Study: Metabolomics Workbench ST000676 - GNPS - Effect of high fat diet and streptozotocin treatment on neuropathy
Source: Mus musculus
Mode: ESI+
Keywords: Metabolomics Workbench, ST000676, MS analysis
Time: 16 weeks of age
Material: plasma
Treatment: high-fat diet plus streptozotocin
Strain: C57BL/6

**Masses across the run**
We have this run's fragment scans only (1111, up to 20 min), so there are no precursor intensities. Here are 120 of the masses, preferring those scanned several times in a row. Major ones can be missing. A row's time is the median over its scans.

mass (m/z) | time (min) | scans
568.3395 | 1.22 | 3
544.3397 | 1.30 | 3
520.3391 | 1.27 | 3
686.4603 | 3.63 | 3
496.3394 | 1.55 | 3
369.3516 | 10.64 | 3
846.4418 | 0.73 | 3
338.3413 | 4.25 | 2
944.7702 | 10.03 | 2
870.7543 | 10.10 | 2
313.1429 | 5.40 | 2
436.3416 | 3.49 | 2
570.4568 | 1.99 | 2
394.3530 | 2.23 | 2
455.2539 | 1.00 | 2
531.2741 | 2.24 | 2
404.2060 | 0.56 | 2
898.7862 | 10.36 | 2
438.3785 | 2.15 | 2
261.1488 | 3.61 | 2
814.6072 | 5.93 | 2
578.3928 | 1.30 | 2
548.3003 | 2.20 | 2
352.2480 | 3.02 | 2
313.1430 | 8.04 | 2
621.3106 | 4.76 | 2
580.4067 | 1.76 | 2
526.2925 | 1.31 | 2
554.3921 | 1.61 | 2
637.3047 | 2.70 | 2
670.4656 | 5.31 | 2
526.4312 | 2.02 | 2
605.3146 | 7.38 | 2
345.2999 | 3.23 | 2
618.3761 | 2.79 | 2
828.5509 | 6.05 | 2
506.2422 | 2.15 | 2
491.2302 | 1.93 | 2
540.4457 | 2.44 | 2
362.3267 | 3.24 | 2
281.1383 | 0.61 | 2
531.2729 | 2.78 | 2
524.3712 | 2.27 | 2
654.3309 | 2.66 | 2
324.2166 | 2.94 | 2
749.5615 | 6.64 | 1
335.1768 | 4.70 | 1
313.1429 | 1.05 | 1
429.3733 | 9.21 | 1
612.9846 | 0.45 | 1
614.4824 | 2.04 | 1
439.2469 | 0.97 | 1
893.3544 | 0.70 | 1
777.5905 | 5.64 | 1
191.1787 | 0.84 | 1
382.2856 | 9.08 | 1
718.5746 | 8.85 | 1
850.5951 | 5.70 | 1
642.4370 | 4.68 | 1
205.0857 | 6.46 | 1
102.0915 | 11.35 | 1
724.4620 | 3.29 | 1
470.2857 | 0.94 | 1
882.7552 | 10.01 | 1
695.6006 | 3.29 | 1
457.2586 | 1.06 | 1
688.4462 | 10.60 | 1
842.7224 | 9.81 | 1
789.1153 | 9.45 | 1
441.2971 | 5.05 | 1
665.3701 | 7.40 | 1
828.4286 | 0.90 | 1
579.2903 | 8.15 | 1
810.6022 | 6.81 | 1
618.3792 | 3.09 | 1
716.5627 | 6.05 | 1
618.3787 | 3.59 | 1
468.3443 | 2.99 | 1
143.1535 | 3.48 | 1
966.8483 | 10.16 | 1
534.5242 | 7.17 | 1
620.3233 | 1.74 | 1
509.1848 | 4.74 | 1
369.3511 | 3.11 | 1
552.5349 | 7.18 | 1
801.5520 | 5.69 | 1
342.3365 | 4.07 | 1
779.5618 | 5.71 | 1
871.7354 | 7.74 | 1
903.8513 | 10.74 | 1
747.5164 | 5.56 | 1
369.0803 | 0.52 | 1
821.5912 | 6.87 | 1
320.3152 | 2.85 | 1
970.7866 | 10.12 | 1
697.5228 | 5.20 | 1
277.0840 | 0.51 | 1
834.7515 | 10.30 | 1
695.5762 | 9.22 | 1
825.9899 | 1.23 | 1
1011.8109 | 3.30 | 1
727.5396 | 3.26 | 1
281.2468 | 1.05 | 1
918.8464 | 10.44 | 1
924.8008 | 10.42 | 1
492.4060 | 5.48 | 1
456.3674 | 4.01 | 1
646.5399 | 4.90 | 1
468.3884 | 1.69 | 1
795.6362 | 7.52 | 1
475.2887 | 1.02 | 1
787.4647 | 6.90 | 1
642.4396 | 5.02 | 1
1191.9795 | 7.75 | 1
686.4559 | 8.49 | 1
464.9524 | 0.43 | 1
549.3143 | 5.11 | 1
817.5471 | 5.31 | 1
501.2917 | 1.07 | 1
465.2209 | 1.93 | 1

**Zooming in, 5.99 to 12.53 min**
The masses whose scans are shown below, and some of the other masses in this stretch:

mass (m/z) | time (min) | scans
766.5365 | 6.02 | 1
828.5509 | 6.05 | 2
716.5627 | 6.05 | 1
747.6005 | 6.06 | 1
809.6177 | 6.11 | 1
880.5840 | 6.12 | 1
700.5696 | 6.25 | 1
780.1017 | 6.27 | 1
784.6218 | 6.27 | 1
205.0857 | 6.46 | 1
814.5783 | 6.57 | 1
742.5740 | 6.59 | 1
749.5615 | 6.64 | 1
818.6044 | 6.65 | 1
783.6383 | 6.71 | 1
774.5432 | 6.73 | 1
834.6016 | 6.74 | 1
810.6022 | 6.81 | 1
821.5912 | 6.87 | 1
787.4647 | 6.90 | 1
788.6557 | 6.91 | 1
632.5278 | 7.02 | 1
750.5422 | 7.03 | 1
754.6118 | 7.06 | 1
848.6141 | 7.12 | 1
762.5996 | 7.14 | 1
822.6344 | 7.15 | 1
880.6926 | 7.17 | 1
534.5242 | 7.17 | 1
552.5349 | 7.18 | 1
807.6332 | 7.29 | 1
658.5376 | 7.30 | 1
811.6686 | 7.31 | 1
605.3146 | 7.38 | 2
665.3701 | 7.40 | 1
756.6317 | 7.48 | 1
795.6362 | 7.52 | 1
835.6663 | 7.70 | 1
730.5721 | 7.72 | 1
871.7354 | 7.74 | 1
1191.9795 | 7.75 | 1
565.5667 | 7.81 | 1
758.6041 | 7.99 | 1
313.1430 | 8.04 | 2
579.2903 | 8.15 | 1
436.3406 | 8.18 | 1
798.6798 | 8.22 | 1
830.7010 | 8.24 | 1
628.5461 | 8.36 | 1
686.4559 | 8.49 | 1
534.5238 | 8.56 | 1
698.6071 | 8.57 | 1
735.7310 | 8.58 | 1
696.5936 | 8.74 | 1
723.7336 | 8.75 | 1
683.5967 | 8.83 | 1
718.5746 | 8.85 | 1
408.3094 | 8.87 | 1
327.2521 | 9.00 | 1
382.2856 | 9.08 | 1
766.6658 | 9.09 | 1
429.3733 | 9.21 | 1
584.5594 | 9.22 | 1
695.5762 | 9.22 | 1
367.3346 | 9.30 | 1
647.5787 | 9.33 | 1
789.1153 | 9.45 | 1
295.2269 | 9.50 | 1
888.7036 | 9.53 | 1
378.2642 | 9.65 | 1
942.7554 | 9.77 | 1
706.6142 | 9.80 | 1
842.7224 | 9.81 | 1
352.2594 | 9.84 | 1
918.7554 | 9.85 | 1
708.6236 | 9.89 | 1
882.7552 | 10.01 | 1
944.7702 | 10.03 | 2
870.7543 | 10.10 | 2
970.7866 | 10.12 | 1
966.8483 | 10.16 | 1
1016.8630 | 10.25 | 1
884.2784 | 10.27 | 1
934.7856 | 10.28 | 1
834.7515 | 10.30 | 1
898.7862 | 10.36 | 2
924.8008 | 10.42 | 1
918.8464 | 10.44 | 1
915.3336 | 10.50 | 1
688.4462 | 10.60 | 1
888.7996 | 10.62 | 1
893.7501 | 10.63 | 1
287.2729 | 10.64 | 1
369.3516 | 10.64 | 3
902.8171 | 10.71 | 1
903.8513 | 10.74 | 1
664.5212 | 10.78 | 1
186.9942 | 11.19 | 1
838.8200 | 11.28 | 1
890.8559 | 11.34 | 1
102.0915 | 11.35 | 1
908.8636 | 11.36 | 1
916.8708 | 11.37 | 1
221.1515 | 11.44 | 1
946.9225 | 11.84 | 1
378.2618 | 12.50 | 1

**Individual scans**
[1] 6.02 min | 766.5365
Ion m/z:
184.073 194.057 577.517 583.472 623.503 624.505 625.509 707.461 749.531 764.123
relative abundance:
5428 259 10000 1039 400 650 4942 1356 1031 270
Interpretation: Tentative composition C41H78NNaO8P+.
Fragment ions: 624.505 C35H72NNaO4P+ loss of C6H6O4 | 707.461 C38H69NaO8P+ loss of C3H9N | 749.531 C41H77NNaO7P+•

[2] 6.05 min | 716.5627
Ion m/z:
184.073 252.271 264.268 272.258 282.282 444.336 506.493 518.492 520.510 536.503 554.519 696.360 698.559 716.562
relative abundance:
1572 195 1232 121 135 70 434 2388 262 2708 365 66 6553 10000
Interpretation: Ion C40H78NO9+, likely [M+H]+ of C40H77NO9; structure open. Likely class: Sphingolipids.
Fragment ions: 264.268 C18H34N+ | 506.493 C33H64NO2+ | 518.492 C34H64NO2+ loss of C6H14O7 | 520.510 C34H66NO2+ loss of C6H12O7 | 536.503 C34H66NO3+ loss of C6H12O6 | 698.559 C40H76NO8+ loss of H2O | 716.562 precursor

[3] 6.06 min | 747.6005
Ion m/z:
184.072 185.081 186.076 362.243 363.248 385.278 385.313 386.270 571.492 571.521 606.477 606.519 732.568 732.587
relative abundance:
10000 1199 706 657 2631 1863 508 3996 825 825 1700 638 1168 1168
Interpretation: Tentatively the lipid SM 36:1;O3 (C41H83N2O7P, [M+H]+).
Fragment ions: 184.072 C5H15NO4P+ | 185.081 C9H13O4+ | 385.313 C26H41O2+ | 386.270 C24H36NO3+ | 571.521 C35H72O3P+ loss of C6H12N2O4 | 606.519 C34H73NO5P+ loss of C7H11NO2

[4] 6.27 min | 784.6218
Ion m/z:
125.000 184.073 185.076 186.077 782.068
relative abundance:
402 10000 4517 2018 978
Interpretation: The ion is C45H87NO7P+. Likely class: Glycerophospholipids.
Fragment ions: 125.000 C2H6O4P+ | 184.073 C5H15NO4P+

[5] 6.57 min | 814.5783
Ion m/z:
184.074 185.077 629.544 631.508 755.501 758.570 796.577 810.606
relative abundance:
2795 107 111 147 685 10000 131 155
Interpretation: Tentative composition C46H82NNaO7P+. This ion alone may not settle the call.

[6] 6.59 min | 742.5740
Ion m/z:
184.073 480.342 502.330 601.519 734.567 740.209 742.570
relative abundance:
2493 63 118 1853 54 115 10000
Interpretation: Level 3: PC O-34:3 | C42H80NO7P | [M+H]+.
Fragment ions: 184.073 C5H15NO4P+ | 502.330 C26H49NO6P+ | 601.519 C39H69O4+ | 742.570 precursor

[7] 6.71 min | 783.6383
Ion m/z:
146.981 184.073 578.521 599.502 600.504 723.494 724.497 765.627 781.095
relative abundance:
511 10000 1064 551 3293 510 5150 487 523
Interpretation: Ion C45H88N2O6P+, likely [M+H]+ of C45H87N2O6P; structure open. Likely class: Sphingolipids.
Fragment ions: 184.073 C5H15NO4P+ | 765.627 C45H86N2O5P+ loss of H2O

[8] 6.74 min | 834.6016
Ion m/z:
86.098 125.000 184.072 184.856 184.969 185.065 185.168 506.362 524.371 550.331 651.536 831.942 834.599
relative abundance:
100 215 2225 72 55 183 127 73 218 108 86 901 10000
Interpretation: Fragments are those of a phosphatidylcholine. Mass fits PC 40:6, C48H84NO8P, as [M+H]+. Sum composition; the individual chains are not resolved.
Fragment ions: 86.098 C5H12N+ | 125.000 C2H6O4P+ | 184.072 C5H15NO4P+ | 550.331 C30H49NO6P+ | 834.599 precursor

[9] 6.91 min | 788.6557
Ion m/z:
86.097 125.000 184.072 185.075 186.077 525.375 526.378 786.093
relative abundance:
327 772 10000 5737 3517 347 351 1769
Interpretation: [M+H]+ of PC O-37:1, C45H90NO7P (rule-based lipid annotation). Only the total of carbons and double bonds is known.
Fragment ions: 125.000 C2H6O4P+ | 184.072 C5H15NO4P+ | 186.077 C8H12NO4+

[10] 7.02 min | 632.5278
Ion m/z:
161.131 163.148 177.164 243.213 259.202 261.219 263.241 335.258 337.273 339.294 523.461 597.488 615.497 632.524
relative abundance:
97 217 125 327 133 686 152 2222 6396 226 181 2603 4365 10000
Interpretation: Fragments are those of a diacylglycerol. Mass fits DG 18:2_18:3, C39H66O5, as [M+NH4]+.
Fragment ions: 243.213 C18H27+ | 335.258 C21H35O3+ | 337.273 C21H37O3+ | 597.488 C39H65O4+ loss of H2O + NH3 | 615.497 C39H67O5+ loss of NH3 | 632.524 precursor

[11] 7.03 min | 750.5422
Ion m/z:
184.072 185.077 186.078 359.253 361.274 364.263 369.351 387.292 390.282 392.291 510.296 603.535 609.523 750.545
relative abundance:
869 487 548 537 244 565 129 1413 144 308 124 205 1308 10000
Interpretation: The ion is C43H77NO7P+. Likely class: Glycerophospholipids.
Fragment ions: 184.072 C5H15NO4P+ | 361.274 C23H37O3+ | 369.351 C27H45+ | 390.282 C27H36NO+ | 392.291 C20H43NO4P+ | 510.296 C27H45NO6P+ | 603.535 C39H71O4+ loss of C4H6NO3P | 750.545 precursor

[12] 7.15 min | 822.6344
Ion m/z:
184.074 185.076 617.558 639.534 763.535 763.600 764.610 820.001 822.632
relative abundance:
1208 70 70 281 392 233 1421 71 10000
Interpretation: Lipid: PC O-40:5 (C48H88NO7P, [M+H]+).
Fragment ions: 184.074 C5H15NO4P+ | 763.600 C46H84O6P+ loss of C2H5NO | 764.610 C46H85O6P+• | 822.632 precursor

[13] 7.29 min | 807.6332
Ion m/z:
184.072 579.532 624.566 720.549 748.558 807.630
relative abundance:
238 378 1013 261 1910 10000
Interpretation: Lipid SM 40:2;O2 (C45H89N2O6P, [M+Na]+); chains and positions are not fixed.
Fragment ions: 748.558 C42H80NNaO6P+ loss of C3H9N | 807.630 precursor

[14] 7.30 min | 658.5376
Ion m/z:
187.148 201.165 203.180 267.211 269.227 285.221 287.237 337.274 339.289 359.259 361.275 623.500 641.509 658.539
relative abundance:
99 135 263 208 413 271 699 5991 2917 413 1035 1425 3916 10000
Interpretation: DG 38:6, C41H68O5, [M+NH4]+; diacylglycerol by its class-specific fragments. Sum composition; the individual chains are not resolved.
Fragment ions: 203.180 C15H23+ | 269.227 C20H29+ | 285.221 C20H29O+ | 287.237 C20H31O+ | 337.274 C21H37O3+ | 339.289 C21H39O3+ | 359.259 C23H35O3+ | 361.275 C23H37O3+ | 623.500 C41H67O4+ loss of H2O + NH3 | 658.539 precursor

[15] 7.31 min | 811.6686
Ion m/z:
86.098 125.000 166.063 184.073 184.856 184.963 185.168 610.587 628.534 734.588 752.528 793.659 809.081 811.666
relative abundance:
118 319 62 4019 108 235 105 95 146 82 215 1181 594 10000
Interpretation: SM 42:3;O2, C47H91N2O6P, [M+H]+; sphingomyelin by its class-specific fragments. Only the total of carbons and double bonds is known.
Fragment ions: 125.000 C2H6O4P+ | 184.073 C5H15NO4P+ | 793.659 C47H90N2O5P+ loss of H2O | 811.666 precursor

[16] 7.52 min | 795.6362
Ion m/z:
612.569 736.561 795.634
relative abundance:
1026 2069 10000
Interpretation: Ion C44H89N2NaO6P+, likely [M+Na]+ of C44H89N2O6P; structure open.
Fragment ions: 736.561 C41H80NNaO6P+ loss of C3H9N | 795.634 precursor

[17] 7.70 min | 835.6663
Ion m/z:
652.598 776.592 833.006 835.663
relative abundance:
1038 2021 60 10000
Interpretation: Lipid SM 42:2;O2 (C47H93N2O6P, [M+Na]+); chains and positions are not fixed.
Fragment ions: 776.592 C44H84NNaO6P+ loss of C3H9N | 835.663 precursor

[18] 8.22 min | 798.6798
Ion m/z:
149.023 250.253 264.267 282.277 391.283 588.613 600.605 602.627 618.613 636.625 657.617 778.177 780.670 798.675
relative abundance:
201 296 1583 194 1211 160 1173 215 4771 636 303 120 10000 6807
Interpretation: Ion C47H92NO8+; neutral C47H91NO8, RDBE 3; structure open.
Fragment ions: 264.267 C18H34N+ | 391.283 C24H39O4+ | 600.605 C41H78NO+ loss of C6H14O7 | 618.613 C45H78+• | 636.625 C41H82NO3+ loss of C6H10O5 | 780.670 C47H90NO7+ loss of H2O | 798.675 precursor

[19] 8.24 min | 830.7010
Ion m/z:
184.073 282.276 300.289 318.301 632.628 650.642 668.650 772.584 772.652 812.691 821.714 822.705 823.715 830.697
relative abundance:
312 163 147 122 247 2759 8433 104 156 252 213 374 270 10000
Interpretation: Precursor loses C6H10O5 to 668.650, C6H12O6 to 650.642.

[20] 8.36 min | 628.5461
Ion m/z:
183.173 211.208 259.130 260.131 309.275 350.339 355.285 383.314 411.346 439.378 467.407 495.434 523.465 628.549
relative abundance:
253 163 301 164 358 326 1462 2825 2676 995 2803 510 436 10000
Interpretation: Tentative composition C37H74NO6+.
Fragment ions: 183.173 C12H23O+ | 350.339 C23H44NO+ | 355.285 C21H39O4+ | 383.314 C23H43O4+ | 411.346 C25H47O4+ | 439.378 C27H51O4+ loss of C10H23NO2 | 467.407 C29H55O4+ loss of C8H19NO2 | 628.549 precursor

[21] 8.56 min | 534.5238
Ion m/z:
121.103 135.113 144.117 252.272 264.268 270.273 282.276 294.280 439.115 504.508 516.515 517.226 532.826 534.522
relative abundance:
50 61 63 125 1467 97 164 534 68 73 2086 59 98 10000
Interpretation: Cer 18:1;O2/17:0, C35H69NO3, [M+H-H2O]+; ceramide by its class-specific fragments. Double-bond positions are not determined.
Fragment ions: 264.268 C18H34N+ | 294.280 C19H36NO+ | 516.515 C35H66NO+ loss of H2O | 534.522 precursor

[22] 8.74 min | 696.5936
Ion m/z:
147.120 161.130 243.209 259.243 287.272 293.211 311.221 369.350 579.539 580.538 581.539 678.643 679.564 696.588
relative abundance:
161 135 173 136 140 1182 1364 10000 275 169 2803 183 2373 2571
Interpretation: The ion is C45H78NO4+. Likely class: Steroids and steroid derivatives.
Fragment ions: 293.211 C18H29O3+ | 311.221 C18H31O4+ | 369.350 C27H45+ | 679.564 C45H75O4+ loss of NH3 | 696.588 precursor

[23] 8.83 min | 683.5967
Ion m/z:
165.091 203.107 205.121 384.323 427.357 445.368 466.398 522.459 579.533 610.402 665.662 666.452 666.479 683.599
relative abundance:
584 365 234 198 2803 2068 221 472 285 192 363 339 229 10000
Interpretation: Formula candidates: C45H79O4+, score 0.43.

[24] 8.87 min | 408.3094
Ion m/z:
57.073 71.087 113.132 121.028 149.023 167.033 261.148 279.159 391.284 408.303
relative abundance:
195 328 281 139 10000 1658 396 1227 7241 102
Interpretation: Ion C24H42NO4+, likely [M+NH4]+ of C24H38O4; structure open. Likely class: Benzene and substituted derivatives.
Fragment ions: 149.023 C8H5O3+ | 279.159 C16H23O4+ loss of C8H19N | 391.284 C24H39O4+ loss of NH3

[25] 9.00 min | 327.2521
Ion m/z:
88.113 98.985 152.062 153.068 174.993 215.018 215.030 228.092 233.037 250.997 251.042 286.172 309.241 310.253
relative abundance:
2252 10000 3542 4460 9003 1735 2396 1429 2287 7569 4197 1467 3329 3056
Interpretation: Tentative composition C19H35O4+. The call may need more than this one scan.

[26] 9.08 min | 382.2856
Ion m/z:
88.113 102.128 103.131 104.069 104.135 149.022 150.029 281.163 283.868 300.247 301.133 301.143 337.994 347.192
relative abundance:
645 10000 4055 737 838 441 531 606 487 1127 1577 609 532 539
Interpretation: By mass alone: 150.029 C6H4N3O2+, 102.128 C6H16N+, 88.113 C5H14N+.

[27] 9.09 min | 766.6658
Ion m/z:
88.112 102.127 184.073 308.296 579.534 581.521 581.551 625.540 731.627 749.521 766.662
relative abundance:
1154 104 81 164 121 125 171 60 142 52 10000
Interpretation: Precursor loses H2O + NH3 to 731.627. By mass alone: 102.127 C6H16N+, 88.112 C5H14N+.

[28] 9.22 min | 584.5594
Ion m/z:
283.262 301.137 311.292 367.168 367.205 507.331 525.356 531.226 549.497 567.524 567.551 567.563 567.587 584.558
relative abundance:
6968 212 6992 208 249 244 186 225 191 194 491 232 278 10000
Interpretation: Formula candidates: C36H74NO4+, score 0.57. If C36H74NO4+: fragment formulas: 311.292 C20H39O2+, 283.262 C18H35O2+.

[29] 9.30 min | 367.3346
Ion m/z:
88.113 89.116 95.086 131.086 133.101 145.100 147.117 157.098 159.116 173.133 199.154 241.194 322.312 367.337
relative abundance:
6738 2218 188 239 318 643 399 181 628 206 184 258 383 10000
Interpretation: By mass alone: 159.116 C12H15+, 147.117 C11H15+, 88.113 C5H14N+.

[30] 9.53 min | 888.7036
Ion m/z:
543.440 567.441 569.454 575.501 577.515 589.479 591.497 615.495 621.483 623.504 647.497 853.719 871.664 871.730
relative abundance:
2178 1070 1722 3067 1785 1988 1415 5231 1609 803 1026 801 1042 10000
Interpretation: The ion is C57H94NO6+. Likely class: Glycerolipids.
Fragment ions: 543.440 C35H59O4+ | 567.441 C37H59O4+ | 569.454 C37H61O4+ | 575.501 C37H67O4+ | 589.479 C37H65O5+ | 591.497 C37H67O5+ | 615.495 C39H67O5+ | 623.504 C41H67O4+

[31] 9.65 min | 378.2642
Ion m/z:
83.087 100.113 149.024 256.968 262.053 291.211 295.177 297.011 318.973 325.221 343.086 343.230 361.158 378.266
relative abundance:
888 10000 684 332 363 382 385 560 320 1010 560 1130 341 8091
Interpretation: Tentative composition C22H36NO4+. The call may need more than this one scan.
Fragment ions: 100.113 C6H14N+ | 149.024 C8H5O3+ | 378.266 precursor
Chance of each structure for C22H35NO4 [M+H]+: CCCCCCCCOC(=O)c1ccccc1C(=O)OCCN(CC)CC (0.11) | none of these (0.89)

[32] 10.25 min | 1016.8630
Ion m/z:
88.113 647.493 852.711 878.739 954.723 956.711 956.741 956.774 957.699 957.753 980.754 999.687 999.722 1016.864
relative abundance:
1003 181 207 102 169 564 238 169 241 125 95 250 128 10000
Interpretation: Tentative composition C66H114NO6+.

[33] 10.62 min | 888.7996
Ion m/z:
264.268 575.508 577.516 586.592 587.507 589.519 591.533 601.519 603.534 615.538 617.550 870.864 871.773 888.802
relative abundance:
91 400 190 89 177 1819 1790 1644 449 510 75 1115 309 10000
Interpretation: Level 3: TG 53:3 | C56H102O6 | [M+NH4]+. Sum composition; the individual chains are not resolved.
Fragment ions: 264.268 C18H34N+ | 577.516 C37H69O4+ | 586.592 C40H76NO+ | 587.507 C38H67O4+ | 589.519 C38H69O4+ | 591.533 C38H71O4+ | 601.519 C39H69O4+ | 603.534 C39H71O4+ | 615.538 C40H71O4+ | 617.550 C40H73O4+ | 871.773 C56H103O6+ loss of NH3 | 888.802 precursor

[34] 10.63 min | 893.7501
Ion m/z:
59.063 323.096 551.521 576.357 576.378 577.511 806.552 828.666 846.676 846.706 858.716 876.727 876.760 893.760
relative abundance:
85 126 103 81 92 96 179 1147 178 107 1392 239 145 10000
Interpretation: Elutes with scan 33, and the two masses fit one molecule, C56H102O6, as [M+NH4]+ there and [M+Na]+ here. The ion is then C56H102NaO6+.

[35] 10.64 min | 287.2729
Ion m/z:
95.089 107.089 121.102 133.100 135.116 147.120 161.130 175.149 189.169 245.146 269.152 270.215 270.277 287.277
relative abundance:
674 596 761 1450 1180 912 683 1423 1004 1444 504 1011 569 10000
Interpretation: By mass alone: 121.102 C9H13+.

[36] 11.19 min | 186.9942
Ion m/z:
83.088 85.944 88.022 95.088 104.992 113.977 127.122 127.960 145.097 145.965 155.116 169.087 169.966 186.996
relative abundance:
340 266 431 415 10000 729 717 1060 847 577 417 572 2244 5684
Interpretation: Unknown.

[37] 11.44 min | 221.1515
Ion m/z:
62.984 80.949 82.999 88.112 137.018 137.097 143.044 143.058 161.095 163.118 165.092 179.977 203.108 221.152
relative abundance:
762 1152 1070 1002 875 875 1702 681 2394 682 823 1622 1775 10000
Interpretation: Tentative composition C12H22NaO2+. The call may need more than this one scan.

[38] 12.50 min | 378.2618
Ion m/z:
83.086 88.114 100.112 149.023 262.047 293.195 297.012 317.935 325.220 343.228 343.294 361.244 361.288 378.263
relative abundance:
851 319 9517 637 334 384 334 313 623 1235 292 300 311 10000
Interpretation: Formula candidates: C22H36NO4+, score 0.29. By mass alone: 100.112 C6H14N+, 83.086 C6H11+.

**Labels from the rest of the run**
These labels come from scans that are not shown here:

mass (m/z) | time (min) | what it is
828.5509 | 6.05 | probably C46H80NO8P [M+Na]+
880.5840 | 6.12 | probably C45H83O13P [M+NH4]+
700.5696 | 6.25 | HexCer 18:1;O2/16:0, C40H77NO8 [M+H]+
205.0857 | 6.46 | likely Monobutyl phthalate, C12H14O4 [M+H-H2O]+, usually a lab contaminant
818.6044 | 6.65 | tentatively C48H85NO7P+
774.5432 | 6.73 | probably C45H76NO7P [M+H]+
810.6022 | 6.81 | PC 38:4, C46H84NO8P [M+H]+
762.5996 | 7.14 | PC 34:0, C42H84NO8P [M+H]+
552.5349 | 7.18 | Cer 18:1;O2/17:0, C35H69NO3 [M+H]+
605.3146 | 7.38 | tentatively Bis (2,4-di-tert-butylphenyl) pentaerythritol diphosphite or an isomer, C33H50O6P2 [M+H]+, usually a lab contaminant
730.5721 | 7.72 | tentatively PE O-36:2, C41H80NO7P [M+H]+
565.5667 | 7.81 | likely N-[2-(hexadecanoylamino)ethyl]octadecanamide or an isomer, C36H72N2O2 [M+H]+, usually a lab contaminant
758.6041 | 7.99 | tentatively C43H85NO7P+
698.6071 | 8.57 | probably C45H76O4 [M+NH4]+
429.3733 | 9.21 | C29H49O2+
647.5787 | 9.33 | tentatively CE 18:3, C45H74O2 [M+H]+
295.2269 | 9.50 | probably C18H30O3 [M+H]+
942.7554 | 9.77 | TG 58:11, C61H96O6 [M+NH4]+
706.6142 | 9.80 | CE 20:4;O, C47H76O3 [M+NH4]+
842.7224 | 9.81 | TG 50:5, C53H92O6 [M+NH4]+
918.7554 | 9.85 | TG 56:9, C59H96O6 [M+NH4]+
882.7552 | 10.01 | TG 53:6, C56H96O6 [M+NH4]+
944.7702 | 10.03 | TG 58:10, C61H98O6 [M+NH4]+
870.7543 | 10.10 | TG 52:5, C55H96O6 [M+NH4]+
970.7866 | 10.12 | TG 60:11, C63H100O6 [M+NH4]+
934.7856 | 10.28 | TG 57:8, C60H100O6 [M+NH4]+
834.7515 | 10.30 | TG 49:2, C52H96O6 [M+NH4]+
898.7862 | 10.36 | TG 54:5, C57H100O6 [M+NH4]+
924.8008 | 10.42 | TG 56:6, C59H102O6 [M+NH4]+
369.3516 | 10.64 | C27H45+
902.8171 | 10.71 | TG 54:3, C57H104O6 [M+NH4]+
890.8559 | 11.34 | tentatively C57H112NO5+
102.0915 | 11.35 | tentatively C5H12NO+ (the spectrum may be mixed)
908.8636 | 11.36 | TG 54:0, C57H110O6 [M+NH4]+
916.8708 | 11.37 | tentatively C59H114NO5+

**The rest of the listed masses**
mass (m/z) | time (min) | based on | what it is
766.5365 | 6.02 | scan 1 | tentatively C41H78NNaO8P+
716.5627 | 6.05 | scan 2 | probably C40H77NO9 [M+H]+
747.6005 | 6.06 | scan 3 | tentatively SM 36:1;O3, C41H83N2O7P [M+H]+
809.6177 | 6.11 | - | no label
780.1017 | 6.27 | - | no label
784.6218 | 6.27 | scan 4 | C45H87NO7P+
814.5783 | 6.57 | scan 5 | tentatively C46H82NNaO7P+
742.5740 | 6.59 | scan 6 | PC O-34:3, C42H80NO7P [M+H]+
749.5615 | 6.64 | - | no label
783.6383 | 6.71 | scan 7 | probably C45H87N2O6P [M+H]+
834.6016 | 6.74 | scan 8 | PC 40:6, C48H84NO8P [M+H]+
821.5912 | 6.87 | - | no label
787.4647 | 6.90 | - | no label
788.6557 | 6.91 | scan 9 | PC O-37:1, C45H90NO7P [M+H]+
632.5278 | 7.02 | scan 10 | DG 18:2_18:3, C39H66O5 [M+NH4]+
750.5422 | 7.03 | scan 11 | C43H77NO7P+
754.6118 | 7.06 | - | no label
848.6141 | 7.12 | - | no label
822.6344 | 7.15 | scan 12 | PC O-40:5, C48H88NO7P [M+H]+
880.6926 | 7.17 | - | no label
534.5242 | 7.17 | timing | probably [M+H-H2O]+ of the molecule that gives 552.5349 (Cer 18:1;O2/17:0)
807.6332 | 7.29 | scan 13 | SM 40:2;O2, C45H89N2O6P [M+Na]+
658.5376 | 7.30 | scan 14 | DG 38:6, C41H68O5 [M+NH4]+
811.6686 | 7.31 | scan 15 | SM 42:3;O2, C47H91N2O6P [M+H]+
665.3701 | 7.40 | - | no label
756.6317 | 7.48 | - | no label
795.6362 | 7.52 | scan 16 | probably C44H89N2O6P [M+Na]+
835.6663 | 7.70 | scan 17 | SM 42:2;O2, C47H93N2O6P [M+Na]+
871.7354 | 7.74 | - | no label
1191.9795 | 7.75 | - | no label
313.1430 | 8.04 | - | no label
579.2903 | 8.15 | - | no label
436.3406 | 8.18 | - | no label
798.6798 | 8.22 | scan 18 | C47H92NO8+
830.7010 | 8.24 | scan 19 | no label
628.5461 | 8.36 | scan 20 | tentatively C37H74NO6+
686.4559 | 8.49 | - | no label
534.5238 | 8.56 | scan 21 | Cer 18:1;O2/17:0, C35H69NO3 [M+H-H2O]+
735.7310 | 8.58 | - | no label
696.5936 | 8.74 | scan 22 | C45H78NO4+
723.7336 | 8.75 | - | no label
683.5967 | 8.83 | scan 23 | no label
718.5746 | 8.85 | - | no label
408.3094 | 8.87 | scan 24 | probably C24H38O4 [M+NH4]+
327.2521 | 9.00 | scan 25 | tentatively C19H35O4+
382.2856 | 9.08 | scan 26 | no label
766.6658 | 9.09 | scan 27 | no label
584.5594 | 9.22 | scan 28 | no label
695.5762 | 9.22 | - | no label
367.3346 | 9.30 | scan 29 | no label
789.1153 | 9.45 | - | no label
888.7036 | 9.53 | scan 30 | C57H94NO6+
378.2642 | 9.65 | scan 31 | tentatively C22H36NO4+
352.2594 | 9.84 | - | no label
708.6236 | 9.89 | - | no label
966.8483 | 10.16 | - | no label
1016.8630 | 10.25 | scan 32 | tentatively C66H114NO6+
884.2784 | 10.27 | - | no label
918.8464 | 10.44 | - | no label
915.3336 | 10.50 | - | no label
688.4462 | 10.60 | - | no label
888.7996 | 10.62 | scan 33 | TG 53:3, C56H102O6 [M+NH4]+
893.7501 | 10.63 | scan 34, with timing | probably [M+Na]+ of the molecule that gives 888.7996 (TG 53:3)
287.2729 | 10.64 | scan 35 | no label
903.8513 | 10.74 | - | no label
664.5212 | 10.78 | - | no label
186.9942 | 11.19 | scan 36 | no label
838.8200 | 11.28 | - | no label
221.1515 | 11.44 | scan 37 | tentatively C12H22NaO2+
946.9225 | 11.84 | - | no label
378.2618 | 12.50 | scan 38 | no label

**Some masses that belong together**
- At 7.18 min, 2 masses probably come from one molecule, Cer 18:1;O2/17:0 (C35H69NO3): 552.5349 [M+H]+ and 534.5242 [M+H-H2O]+.
- At 10.62 min, 2 masses probably come from one molecule, TG 53:3 (C56H102O6): 888.7996 [M+NH4]+ and 893.7501 [M+Na]+.